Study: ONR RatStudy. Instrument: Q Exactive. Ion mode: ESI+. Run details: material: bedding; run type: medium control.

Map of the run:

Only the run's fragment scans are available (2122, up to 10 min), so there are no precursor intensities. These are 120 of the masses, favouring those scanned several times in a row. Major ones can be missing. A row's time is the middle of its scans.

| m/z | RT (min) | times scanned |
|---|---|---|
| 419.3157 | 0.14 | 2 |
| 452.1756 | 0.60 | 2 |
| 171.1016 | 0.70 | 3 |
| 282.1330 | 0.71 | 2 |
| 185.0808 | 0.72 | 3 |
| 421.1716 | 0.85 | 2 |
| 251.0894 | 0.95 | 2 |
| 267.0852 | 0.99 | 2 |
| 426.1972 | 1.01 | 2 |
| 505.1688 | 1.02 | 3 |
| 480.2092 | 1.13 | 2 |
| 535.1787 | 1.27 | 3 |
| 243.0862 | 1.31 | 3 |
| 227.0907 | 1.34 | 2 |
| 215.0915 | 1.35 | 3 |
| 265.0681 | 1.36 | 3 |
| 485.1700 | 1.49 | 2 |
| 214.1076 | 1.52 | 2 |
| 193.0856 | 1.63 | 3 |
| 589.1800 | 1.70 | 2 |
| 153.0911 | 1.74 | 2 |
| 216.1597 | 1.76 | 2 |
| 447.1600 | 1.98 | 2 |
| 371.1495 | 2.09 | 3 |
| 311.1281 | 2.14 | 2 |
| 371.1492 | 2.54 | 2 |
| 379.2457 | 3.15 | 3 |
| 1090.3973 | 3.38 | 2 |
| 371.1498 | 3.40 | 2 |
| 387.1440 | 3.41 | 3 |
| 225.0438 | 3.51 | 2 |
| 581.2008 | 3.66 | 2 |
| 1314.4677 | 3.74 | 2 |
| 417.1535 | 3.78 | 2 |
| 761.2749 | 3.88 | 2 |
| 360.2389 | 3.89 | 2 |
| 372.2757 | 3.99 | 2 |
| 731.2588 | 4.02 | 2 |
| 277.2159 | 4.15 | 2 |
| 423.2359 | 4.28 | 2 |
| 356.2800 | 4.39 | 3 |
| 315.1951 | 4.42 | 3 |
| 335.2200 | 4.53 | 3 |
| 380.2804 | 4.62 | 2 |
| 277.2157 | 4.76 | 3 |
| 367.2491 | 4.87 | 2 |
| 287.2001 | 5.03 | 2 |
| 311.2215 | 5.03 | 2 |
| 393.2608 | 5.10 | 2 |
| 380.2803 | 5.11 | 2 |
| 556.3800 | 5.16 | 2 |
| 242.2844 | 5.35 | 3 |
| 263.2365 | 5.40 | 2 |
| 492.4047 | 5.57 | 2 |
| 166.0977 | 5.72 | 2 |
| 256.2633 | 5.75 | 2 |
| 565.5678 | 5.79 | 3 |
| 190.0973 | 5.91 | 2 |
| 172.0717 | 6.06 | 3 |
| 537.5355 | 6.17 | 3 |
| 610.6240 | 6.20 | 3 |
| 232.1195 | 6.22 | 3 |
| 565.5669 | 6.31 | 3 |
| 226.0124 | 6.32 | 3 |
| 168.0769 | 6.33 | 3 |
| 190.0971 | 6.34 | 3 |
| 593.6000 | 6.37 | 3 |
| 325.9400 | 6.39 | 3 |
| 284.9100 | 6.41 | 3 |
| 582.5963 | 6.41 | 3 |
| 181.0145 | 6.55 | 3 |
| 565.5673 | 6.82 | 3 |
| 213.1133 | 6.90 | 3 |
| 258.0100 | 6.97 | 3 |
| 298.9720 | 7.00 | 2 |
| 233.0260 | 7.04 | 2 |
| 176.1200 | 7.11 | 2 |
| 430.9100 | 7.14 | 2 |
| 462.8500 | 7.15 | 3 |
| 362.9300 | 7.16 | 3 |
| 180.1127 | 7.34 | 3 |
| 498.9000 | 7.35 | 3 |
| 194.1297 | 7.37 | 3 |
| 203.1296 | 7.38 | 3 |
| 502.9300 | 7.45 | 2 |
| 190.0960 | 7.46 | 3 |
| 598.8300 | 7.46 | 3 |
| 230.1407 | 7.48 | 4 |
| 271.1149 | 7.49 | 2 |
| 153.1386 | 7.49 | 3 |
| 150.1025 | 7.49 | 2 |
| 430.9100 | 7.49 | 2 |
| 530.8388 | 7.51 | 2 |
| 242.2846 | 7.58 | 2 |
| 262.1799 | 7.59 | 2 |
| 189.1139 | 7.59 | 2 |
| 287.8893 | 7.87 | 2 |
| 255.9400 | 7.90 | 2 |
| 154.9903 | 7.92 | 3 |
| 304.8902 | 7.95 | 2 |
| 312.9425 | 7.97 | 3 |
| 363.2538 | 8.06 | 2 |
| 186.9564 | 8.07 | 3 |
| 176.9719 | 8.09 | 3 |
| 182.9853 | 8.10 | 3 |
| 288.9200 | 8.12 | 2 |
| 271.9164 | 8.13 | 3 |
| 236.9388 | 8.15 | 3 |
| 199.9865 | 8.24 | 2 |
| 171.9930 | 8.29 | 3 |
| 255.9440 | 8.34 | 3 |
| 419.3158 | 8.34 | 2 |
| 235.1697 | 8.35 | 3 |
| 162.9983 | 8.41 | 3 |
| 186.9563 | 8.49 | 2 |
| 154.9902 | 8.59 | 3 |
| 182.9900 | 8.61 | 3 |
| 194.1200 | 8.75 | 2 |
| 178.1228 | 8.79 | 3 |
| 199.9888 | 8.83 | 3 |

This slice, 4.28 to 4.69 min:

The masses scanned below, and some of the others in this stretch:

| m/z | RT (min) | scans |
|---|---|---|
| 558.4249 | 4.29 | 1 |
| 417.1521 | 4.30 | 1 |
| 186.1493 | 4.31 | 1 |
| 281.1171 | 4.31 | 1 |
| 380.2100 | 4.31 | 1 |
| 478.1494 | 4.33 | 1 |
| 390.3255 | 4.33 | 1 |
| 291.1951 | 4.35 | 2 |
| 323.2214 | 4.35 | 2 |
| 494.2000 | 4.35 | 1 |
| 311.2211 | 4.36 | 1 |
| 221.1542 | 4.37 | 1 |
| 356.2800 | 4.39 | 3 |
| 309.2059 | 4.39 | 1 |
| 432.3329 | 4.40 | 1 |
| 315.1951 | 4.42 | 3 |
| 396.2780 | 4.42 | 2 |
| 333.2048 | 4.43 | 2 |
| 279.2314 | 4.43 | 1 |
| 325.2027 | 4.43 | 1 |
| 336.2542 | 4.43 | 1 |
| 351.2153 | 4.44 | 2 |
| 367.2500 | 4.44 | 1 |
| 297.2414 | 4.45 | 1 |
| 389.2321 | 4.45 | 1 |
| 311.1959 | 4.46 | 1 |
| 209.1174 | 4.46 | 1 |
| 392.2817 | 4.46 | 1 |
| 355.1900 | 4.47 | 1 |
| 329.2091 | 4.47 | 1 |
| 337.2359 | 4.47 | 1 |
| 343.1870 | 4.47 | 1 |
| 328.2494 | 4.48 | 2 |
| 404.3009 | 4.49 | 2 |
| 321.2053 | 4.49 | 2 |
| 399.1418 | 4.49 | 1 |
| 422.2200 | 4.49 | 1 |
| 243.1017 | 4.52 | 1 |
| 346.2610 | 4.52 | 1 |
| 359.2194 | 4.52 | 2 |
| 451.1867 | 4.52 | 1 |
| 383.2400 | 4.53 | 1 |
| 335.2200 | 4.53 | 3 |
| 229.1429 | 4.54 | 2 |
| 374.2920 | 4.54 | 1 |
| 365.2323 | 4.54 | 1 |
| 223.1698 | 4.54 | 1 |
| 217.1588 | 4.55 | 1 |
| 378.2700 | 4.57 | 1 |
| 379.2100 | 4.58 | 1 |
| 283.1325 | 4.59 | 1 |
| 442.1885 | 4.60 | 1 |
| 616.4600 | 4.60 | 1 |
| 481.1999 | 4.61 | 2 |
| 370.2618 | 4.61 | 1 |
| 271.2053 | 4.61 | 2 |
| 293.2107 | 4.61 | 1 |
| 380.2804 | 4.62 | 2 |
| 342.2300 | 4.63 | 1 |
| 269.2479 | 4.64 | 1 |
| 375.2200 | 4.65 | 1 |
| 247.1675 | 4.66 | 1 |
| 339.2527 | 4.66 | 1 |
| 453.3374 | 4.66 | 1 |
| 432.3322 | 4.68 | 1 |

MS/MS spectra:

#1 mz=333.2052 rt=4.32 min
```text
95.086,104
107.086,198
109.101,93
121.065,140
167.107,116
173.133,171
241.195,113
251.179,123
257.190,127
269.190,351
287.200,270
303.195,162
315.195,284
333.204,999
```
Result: Ion formula C20H29O4+; adduct and structure open.
Fragment ions: 333.204 precursor | 315.195 C20H27O3+ (H2O lost) | 303.195 C19H27O3+ (CH2O lost) | 287.200 C19H27O2+ (CH2O2 lost) | 269.190 C19H25O+ (CH2O2 + H2O lost) | 257.190 C18H25O+ (C2H4O3 lost) | 251.179 C19H23+ | 241.195 C18H25+ (C2H4O4 lost) | 173.133 C13H17+ | 167.107 C10H15O2+ | 121.065 C8H9O+ | 109.101 C8H13+ | 107.086 C8H11+ | 95.086 C7H11+

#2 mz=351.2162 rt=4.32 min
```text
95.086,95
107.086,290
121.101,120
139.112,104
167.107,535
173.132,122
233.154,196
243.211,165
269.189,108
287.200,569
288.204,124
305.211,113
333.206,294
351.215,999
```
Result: Ion formula C20H31O5+; adduct and structure open.
Fragment ions: 351.215 precursor | 333.206 C20H29O4+ (H2O lost) | 305.211 C19H29O3+ (CH2O2 lost) | 287.200 C19H27O2+ (CH2O2 + H2O lost) | 269.189 C19H25O+ | 243.211 C18H27+ | 233.154 C15H21O2+ | 173.132 C13H17+ | 167.107 C10H15O2+ | 139.112 C9H15O+ | 121.101 C9H13+ | 107.086 C8H11+ | 95.086 C7H11+

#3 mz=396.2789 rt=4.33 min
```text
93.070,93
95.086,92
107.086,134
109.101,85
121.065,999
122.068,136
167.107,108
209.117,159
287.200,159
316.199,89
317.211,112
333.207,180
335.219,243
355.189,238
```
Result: Small ions: 109.101 C8H13+, 107.086 C8H11+, 95.086 C7H11+, 93.070 C7H9+.

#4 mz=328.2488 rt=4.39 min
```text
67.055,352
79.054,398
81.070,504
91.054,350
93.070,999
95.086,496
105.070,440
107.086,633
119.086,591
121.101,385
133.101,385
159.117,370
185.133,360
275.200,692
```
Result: C18H34NO4+; most likely C18H30O4 as [M+NH4]+. No structure assigned.
Fragment ions: 275.200 C18H27O2+ (2 H2O + NH3 lost) | 159.117 C12H15+ | 133.101 C10H13+ | 121.101 C9H13+ | 119.086 C9H11+ | 107.086 C8H11+ | 105.070 C8H9+ | 95.086 C7H11+ | 93.070 C7H9+ | 91.054 C7H7+ | 81.070 C6H9+ | 79.054 C6H7+ | 67.055 C5H7+

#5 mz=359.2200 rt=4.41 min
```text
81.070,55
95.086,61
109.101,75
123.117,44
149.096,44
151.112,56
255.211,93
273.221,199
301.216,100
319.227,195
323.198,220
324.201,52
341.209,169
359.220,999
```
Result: Best ion formula, uncertain: C20H32NaO4+.
Possible structures for C20H32O4 [M+Na]+ (probability): Prostaglandin A1, CCCCCC(O)C=CC1C=CC(=O)C1CCCCCCC(=O)O, p=30% | not listed, p=70%
Fragment ions: 359.220 precursor | 341.209 C20H30NaO3+ (H2O lost) | 319.227 C20H31O3+ (HNaO lost) | 273.221 C19H29O+ (CH3NaO3 lost) | 255.211 C19H27+ | 151.112 C10H15O+ | 149.096 C10H13O+ | 123.117 C9H15+ | 109.101 C8H13+ | 95.086 C7H11+ | 81.070 C6H9+

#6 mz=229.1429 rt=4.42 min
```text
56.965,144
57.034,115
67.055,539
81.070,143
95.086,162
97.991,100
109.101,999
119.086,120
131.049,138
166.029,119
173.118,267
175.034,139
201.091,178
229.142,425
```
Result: C12H21O4+; most likely C12H20O4 as [M+H]+. No structure assigned.
Fragment ions: 229.142 precursor | 173.118 C9H17O3+ (C3H4O lost) | 131.049 C9H7O+ | 119.086 C9H11+ | 109.101 C8H13+ | 95.086 C7H11+ | 81.070 C6H9+ | 67.055 C5H7+ | 57.034 C3H5O+

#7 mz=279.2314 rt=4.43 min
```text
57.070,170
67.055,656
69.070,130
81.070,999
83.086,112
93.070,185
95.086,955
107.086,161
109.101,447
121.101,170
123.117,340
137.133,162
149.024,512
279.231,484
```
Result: Ion formula C18H31O2+; adduct and structure open. Likely class: Fatty Acyls.
Fragment ions: 279.231 precursor | 137.133 C10H17+ | 123.117 C9H15+ | 121.101 C9H13+ | 109.101 C8H13+ | 107.086 C8H11+ | 95.086 C7H11+ | 93.070 C7H9+ | 83.086 C6H11+ | 81.070 C6H9+ | 69.070 C5H9+ | 67.055 C5H7+ | 57.070 C4H9+

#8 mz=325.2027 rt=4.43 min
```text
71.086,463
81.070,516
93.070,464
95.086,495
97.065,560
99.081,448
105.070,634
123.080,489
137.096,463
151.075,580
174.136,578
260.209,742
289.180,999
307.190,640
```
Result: Ion formula C18H29O5+; adduct and structure open.
Fragment ions: 307.190 C18H27O4+ (H2O lost) | 289.180 C18H25O3+ (2 H2O lost) | 151.075 C9H11O2+ | 137.096 C9H13O+ | 123.080 C8H11O+ | 105.070 C8H9+ | 99.081 C6H11O+ | 97.065 C6H9O+ | 95.086 C7H11+ | 93.070 C7H9+ | 81.070 C6H9+ | 71.086 C5H11+

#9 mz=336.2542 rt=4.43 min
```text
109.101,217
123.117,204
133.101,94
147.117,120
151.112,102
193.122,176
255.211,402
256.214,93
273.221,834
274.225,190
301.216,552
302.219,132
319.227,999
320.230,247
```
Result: C20H34NO3+; most likely C20H30O3 as [M+NH4]+. No structure assigned.
Possible structures for C20H30O3 [M+NH4]+ (probability): Isosteviol, CC12CCC3C(CCC4C(C)(C(=O)O)CCCC34C)(CC1=O)C2, p=27% | CC(C)C1=CC2(O)CCC3C(C)(C)CCCC34C(=O)OC24CC1, p=5% | not listed, p=68%
Fragment ions: 319.227 C20H31O3+ (NH3 lost) | 301.216 C20H29O2+ (H2O + NH3 lost) | 273.221 C19H29O+ (CH5NO2 lost) | 255.211 C19H27+ | 193.122 C12H17O2+ | 151.112 C10H15O+ | 147.117 C11H15+ | 133.101 C10H13+ | 123.117 C9H15+ | 109.101 C8H13+

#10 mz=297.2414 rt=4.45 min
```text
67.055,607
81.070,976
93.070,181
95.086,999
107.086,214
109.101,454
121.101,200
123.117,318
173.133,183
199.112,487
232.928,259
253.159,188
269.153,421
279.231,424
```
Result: Ion formula C18H33O3+; adduct and structure open.
Fragment ions: 279.231 C18H31O2+ (H2O lost) | 123.117 C9H15+ | 121.101 C9H13+ | 109.101 C8H13+ | 107.086 C8H11+ | 95.086 C7H11+ | 93.070 C7H9+ | 81.070 C6H9+ | 67.055 C5H7+

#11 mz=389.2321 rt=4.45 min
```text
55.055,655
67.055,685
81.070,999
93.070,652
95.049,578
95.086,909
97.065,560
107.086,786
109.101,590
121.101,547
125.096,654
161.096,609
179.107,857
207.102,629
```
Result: Tentative formulas, best first: C23H33O5+, score 0.82. Under C23H33O5+: assigned product ions: 207.102 C12H15O3+, 179.107 C11H15O2+, 161.096 C11H13O+, 125.096 C8H13O+, 121.101 C9H13+, 109.101 C8H13+, 107.086 C8H11+, 97.065 C6H9O+, 95.086 C7H11+, 95.049 C6H7O+, 93.070 C7H9+, 81.070 C6H9+, 67.055 C5H7+, 55.055 C4H7+. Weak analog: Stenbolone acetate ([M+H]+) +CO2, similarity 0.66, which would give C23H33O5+.

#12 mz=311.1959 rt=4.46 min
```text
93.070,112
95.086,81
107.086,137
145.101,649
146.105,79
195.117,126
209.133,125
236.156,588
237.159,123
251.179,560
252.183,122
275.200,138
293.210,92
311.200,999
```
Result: Small ions: 145.101 C11H13+, 107.086 C8H11+, 95.086 C7H11+, 93.070 C7H9+.

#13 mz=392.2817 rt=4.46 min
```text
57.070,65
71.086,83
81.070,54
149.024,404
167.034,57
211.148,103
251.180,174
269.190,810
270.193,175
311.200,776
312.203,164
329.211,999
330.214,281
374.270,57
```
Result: C23H38NO4+; most likely C23H34O4 as [M+NH4]+. No structure assigned.
Fragment ions: 374.270 C23H36NO3+ (H2O lost) | 329.211 C21H29O3+ | 311.200 C21H27O2+ | 211.148 C16H19+ | 167.034 C8H7O4+ | 149.024 C8H5O3+ | 81.070 C6H9+ | 71.086 C5H11+ | 57.070 C4H9+

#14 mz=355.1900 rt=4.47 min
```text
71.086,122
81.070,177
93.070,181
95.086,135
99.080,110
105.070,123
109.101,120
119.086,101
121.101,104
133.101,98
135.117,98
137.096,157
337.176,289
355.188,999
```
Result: Best ion formula, uncertain: C20H28NaO4+. This ion alone may not settle the call.
Fragment ions: 355.188 precursor | 337.176 C20H26NaO3+ (H2O lost) | 137.096 C9H13O+ | 135.117 C10H15+ | 133.101 C10H13+ | 121.101 C9H13+ | 119.086 C9H11+ | 109.101 C8H13+ | 105.070 C8H9+ | 99.080 C6H11O+ | 95.086 C7H11+ | 93.070 C7H9+ | 81.070 C6H9+ | 71.086 C5H11+

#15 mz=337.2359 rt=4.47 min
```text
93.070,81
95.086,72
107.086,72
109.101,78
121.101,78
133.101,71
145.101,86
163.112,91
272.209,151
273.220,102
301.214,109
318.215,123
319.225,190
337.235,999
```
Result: Precursor loses H2O to 319.225, 2 H2O to 301.214, CH2O2 + H2O to 273.220. Small ions: 145.101 C11H13+, 133.101 C10H13+, 121.101 C9H13+, 109.101 C8H13+, 107.086 C8H11+, 95.086 C7H11+, 93.070 C7H9+.

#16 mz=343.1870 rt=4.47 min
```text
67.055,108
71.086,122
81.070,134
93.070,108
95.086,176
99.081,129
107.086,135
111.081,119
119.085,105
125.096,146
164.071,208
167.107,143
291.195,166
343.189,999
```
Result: Small ions: 119.085 C9H11+, 111.081 C7H11O+, 107.086 C8H11+, 95.086 C7H11+, 93.070 C7H9+, 81.070 C6H9+, 71.086 C5H11+, 67.055 C5H7+.

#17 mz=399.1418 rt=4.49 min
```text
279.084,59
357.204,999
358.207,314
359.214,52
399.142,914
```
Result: Best ion formula, uncertain: C20H24NaO7+. Some main peaks are unassigned, so the spectrum may be mixed.

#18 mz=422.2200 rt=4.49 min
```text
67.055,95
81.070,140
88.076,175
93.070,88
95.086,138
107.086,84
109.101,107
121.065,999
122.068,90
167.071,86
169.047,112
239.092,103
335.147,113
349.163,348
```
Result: Small ions: 109.101 C8H13+, 107.086 C8H11+, 95.086 C7H11+, 93.070 C7H9+, 88.076 C4H10NO+, 81.070 C6H9+, 67.055 C5H7+.

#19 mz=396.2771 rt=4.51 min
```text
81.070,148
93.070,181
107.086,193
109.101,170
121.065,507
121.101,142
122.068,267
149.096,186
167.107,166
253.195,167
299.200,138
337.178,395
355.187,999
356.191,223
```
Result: Small ions: 121.101 C9H13+, 109.101 C8H13+, 107.086 C8H11+, 93.070 C7H9+, 81.070 C6H9+.

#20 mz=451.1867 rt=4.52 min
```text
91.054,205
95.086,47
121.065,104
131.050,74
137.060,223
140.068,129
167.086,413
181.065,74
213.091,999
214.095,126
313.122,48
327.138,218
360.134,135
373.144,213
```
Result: Small ions: 91.054 C7H7+. Tentative formulas, best first: C25H27N2O6+, score 0.37.

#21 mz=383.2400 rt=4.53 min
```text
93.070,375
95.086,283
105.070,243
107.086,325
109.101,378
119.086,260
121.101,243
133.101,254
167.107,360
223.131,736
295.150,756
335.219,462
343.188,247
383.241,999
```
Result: Small ions: 133.101 C10H13+, 121.101 C9H13+, 119.086 C9H11+, 109.101 C8H13+, 107.086 C8H11+, 105.070 C8H9+, 95.086 C7H11+, 93.070 C7H9+.

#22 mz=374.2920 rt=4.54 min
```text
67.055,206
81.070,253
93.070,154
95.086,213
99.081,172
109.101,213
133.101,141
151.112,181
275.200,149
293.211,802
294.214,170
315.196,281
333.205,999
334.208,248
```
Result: Best ion formula, uncertain: C20H40NO5+. This ion alone may not settle the call.
Fragment ions: 293.211 C18H29O3+ | 275.200 C18H27O2+ | 151.112 C10H15O+ | 133.101 C10H13+ | 109.101 C8H13+ | 99.081 C6H11O+ | 95.086 C7H11+ | 93.070 C7H9+ | 81.070 C6H9+ | 67.055 C5H7+

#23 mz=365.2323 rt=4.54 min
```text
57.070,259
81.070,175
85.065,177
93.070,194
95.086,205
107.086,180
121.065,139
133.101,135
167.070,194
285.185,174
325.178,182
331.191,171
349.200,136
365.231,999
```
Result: C21H33O5+; most likely C21H32O5 as [M+H]+. No structure assigned.
Fragment ions: 365.231 precursor | 349.200 C20H29O5+ (CH4 lost) | 331.191 C20H27O4+ | 285.185 C19H25O2+ | 167.070 C9H11O3+ | 133.101 C10H13+ | 121.065 C8H9O+ | 107.086 C8H11+ | 95.086 C7H11+ | 93.070 C7H9+ | 85.065 C5H9O+ | 81.070 C6H9+ | 57.070 C4H9+

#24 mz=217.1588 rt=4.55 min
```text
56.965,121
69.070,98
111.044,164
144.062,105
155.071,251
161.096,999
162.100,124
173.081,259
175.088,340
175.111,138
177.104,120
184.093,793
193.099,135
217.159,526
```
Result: Ion formula C15H21O+; adduct and structure open. Some main peaks are unassigned, so the spectrum may be mixed.

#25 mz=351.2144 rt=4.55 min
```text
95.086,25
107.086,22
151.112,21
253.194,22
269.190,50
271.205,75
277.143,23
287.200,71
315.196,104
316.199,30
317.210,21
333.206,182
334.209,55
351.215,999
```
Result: Best ion formula, uncertain: C20H31O5+. A better scan would help confirm this.
Fragment ions: 351.215 precursor | 333.206 C20H29O4+ (H2O lost) | 315.196 C20H27O3+ (2 H2O lost) | 287.200 C19H27O2+ (CH2O2 + H2O lost) | 277.143 C16H21O4+ (C4H10O lost) | 271.205 C19H27O+ (CH4O4 lost) | 269.190 C19H25O+ | 253.194 C19H25+ | 151.112 C10H15O+ | 107.086 C8H11+ | 95.086 C7H11+

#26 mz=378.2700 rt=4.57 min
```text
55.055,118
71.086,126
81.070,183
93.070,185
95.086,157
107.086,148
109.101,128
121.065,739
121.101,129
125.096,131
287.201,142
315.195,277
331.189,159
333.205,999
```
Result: Small ions: 121.101 C9H13+, 109.101 C8H13+, 107.086 C8H11+, 95.086 C7H11+, 93.070 C7H9+, 81.070 C6H9+, 71.086 C5H11+, 55.055 C4H7+.

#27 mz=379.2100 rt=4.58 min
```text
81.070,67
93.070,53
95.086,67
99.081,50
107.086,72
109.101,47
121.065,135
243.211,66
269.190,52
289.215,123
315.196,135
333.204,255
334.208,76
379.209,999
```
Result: Best ion formula, uncertain: C19H32NaO6+. This ion alone may not settle the call.
Fragment ions: 379.209 precursor | 333.204 C18H30NaO4+ (CH2O2 lost) | 243.211 C18H27+ | 121.065 C8H9O+ | 109.101 C8H13+ | 107.086 C8H11+ | 99.081 C6H11O+ | 95.086 C7H11+ | 93.070 C7H9+ | 81.070 C6H9+

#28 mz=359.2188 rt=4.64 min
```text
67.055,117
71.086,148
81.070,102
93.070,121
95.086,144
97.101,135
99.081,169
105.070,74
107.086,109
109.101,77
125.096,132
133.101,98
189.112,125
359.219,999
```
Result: Best ion formula, uncertain: C20H32NaO4+.
Possible structures for C20H32O4 [M+Na]+ (probability): Prostaglandin A1, CCCCCC(O)C=CC1C=CC(=O)C1CCCCCCC(=O)O, p=26% | not listed, p=74%
Fragment ions: 359.219 precursor | 189.112 C9H17O4+ | 133.101 C10H13+ | 125.096 C8H13O+ | 109.101 C8H13+ | 107.086 C8H11+ | 105.070 C8H9+ | 99.081 C6H11O+ | 97.101 C7H13+ | 95.086 C7H11+ | 93.070 C7H9+ | 81.070 C6H9+ | 71.086 C5H11+ | 67.055 C5H7+

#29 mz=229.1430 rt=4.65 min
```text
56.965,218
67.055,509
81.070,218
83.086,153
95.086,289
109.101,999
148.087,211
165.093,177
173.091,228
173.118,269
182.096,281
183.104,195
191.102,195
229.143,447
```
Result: Best ion formula, uncertain: C12H21O4+.
Fragment ions: 229.143 precursor | 173.118 C9H17O3+ (C3H4O lost) | 109.101 C8H13+ | 95.086 C7H11+ | 83.086 C6H11+ | 81.070 C6H9+ | 67.055 C5H7+

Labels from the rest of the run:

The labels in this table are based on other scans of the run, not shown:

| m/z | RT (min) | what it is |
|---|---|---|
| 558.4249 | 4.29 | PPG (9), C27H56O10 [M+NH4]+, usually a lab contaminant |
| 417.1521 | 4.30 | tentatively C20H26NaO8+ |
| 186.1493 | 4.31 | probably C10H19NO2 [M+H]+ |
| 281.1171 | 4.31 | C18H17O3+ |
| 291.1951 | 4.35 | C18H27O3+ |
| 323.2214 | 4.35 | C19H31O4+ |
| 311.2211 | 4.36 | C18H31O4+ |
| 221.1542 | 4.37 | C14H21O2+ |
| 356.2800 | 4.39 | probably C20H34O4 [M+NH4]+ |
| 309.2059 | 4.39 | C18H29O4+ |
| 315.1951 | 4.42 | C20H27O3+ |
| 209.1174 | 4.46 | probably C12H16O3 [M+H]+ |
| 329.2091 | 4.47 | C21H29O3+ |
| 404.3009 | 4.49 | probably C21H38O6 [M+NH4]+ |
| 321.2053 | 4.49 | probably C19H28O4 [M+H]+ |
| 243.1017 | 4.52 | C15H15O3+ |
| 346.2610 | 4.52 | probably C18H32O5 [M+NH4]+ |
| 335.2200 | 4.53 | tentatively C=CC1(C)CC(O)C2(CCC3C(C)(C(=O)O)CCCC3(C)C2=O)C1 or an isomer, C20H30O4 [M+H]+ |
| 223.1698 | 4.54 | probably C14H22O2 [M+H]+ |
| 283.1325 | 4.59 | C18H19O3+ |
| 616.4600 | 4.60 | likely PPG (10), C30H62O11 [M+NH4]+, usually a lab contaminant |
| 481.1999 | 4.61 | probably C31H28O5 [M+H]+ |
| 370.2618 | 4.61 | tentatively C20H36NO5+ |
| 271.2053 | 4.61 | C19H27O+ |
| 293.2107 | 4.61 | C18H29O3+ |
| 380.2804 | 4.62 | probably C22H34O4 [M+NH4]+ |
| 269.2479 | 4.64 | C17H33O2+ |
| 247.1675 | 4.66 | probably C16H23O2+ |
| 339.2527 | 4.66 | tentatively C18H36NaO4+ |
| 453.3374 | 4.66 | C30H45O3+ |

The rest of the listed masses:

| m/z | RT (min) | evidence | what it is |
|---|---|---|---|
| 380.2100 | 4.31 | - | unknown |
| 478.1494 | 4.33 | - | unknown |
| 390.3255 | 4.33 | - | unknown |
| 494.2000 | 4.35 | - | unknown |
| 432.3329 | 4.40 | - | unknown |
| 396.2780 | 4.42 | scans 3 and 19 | unknown |
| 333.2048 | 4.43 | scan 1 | C20H29O4+ |
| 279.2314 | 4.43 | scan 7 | C18H31O2+ |
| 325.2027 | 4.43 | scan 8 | C18H29O5+ |
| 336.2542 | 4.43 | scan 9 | probably C20H30O3 [M+NH4]+ |
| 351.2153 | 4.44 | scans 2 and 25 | C20H31O5+ |
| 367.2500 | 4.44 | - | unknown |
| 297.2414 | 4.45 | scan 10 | C18H33O3+ |
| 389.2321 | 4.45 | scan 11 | unknown |
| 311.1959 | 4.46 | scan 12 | unknown |
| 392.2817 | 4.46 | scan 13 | probably C23H34O4 [M+NH4]+ |
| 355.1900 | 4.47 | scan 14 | tentatively C20H28NaO4+ |
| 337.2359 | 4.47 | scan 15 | unknown |
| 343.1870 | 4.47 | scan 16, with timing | probably [M+Na]+ of the molecule that gives 321.2053 (C19H28O4) |
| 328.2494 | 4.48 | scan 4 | probably C18H30O4 [M+NH4]+ |
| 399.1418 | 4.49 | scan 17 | tentatively C20H24NaO7+ (the spectrum may be mixed) |
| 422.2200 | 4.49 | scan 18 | unknown |
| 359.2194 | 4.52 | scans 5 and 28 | tentatively C20H32NaO4+ |
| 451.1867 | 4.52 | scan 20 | unknown |
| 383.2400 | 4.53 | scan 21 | unknown |
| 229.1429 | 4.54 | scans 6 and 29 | probably C12H20O4 [M+H]+ |
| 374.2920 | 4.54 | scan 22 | tentatively C20H40NO5+ |
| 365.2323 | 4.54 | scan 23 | probably C21H32O5 [M+H]+ |
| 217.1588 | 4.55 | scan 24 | probably C15H21O+ (the spectrum may be mixed) |
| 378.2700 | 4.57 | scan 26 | unknown |
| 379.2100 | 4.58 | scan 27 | tentatively C19H32NaO6+ |
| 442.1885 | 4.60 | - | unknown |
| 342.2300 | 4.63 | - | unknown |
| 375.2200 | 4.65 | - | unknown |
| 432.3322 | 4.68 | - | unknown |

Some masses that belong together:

- At 4.49 min, 2 masses probably come from one molecule, C19H28O4: 321.2053 [M+H]+ and 343.1870 [M+Na]+.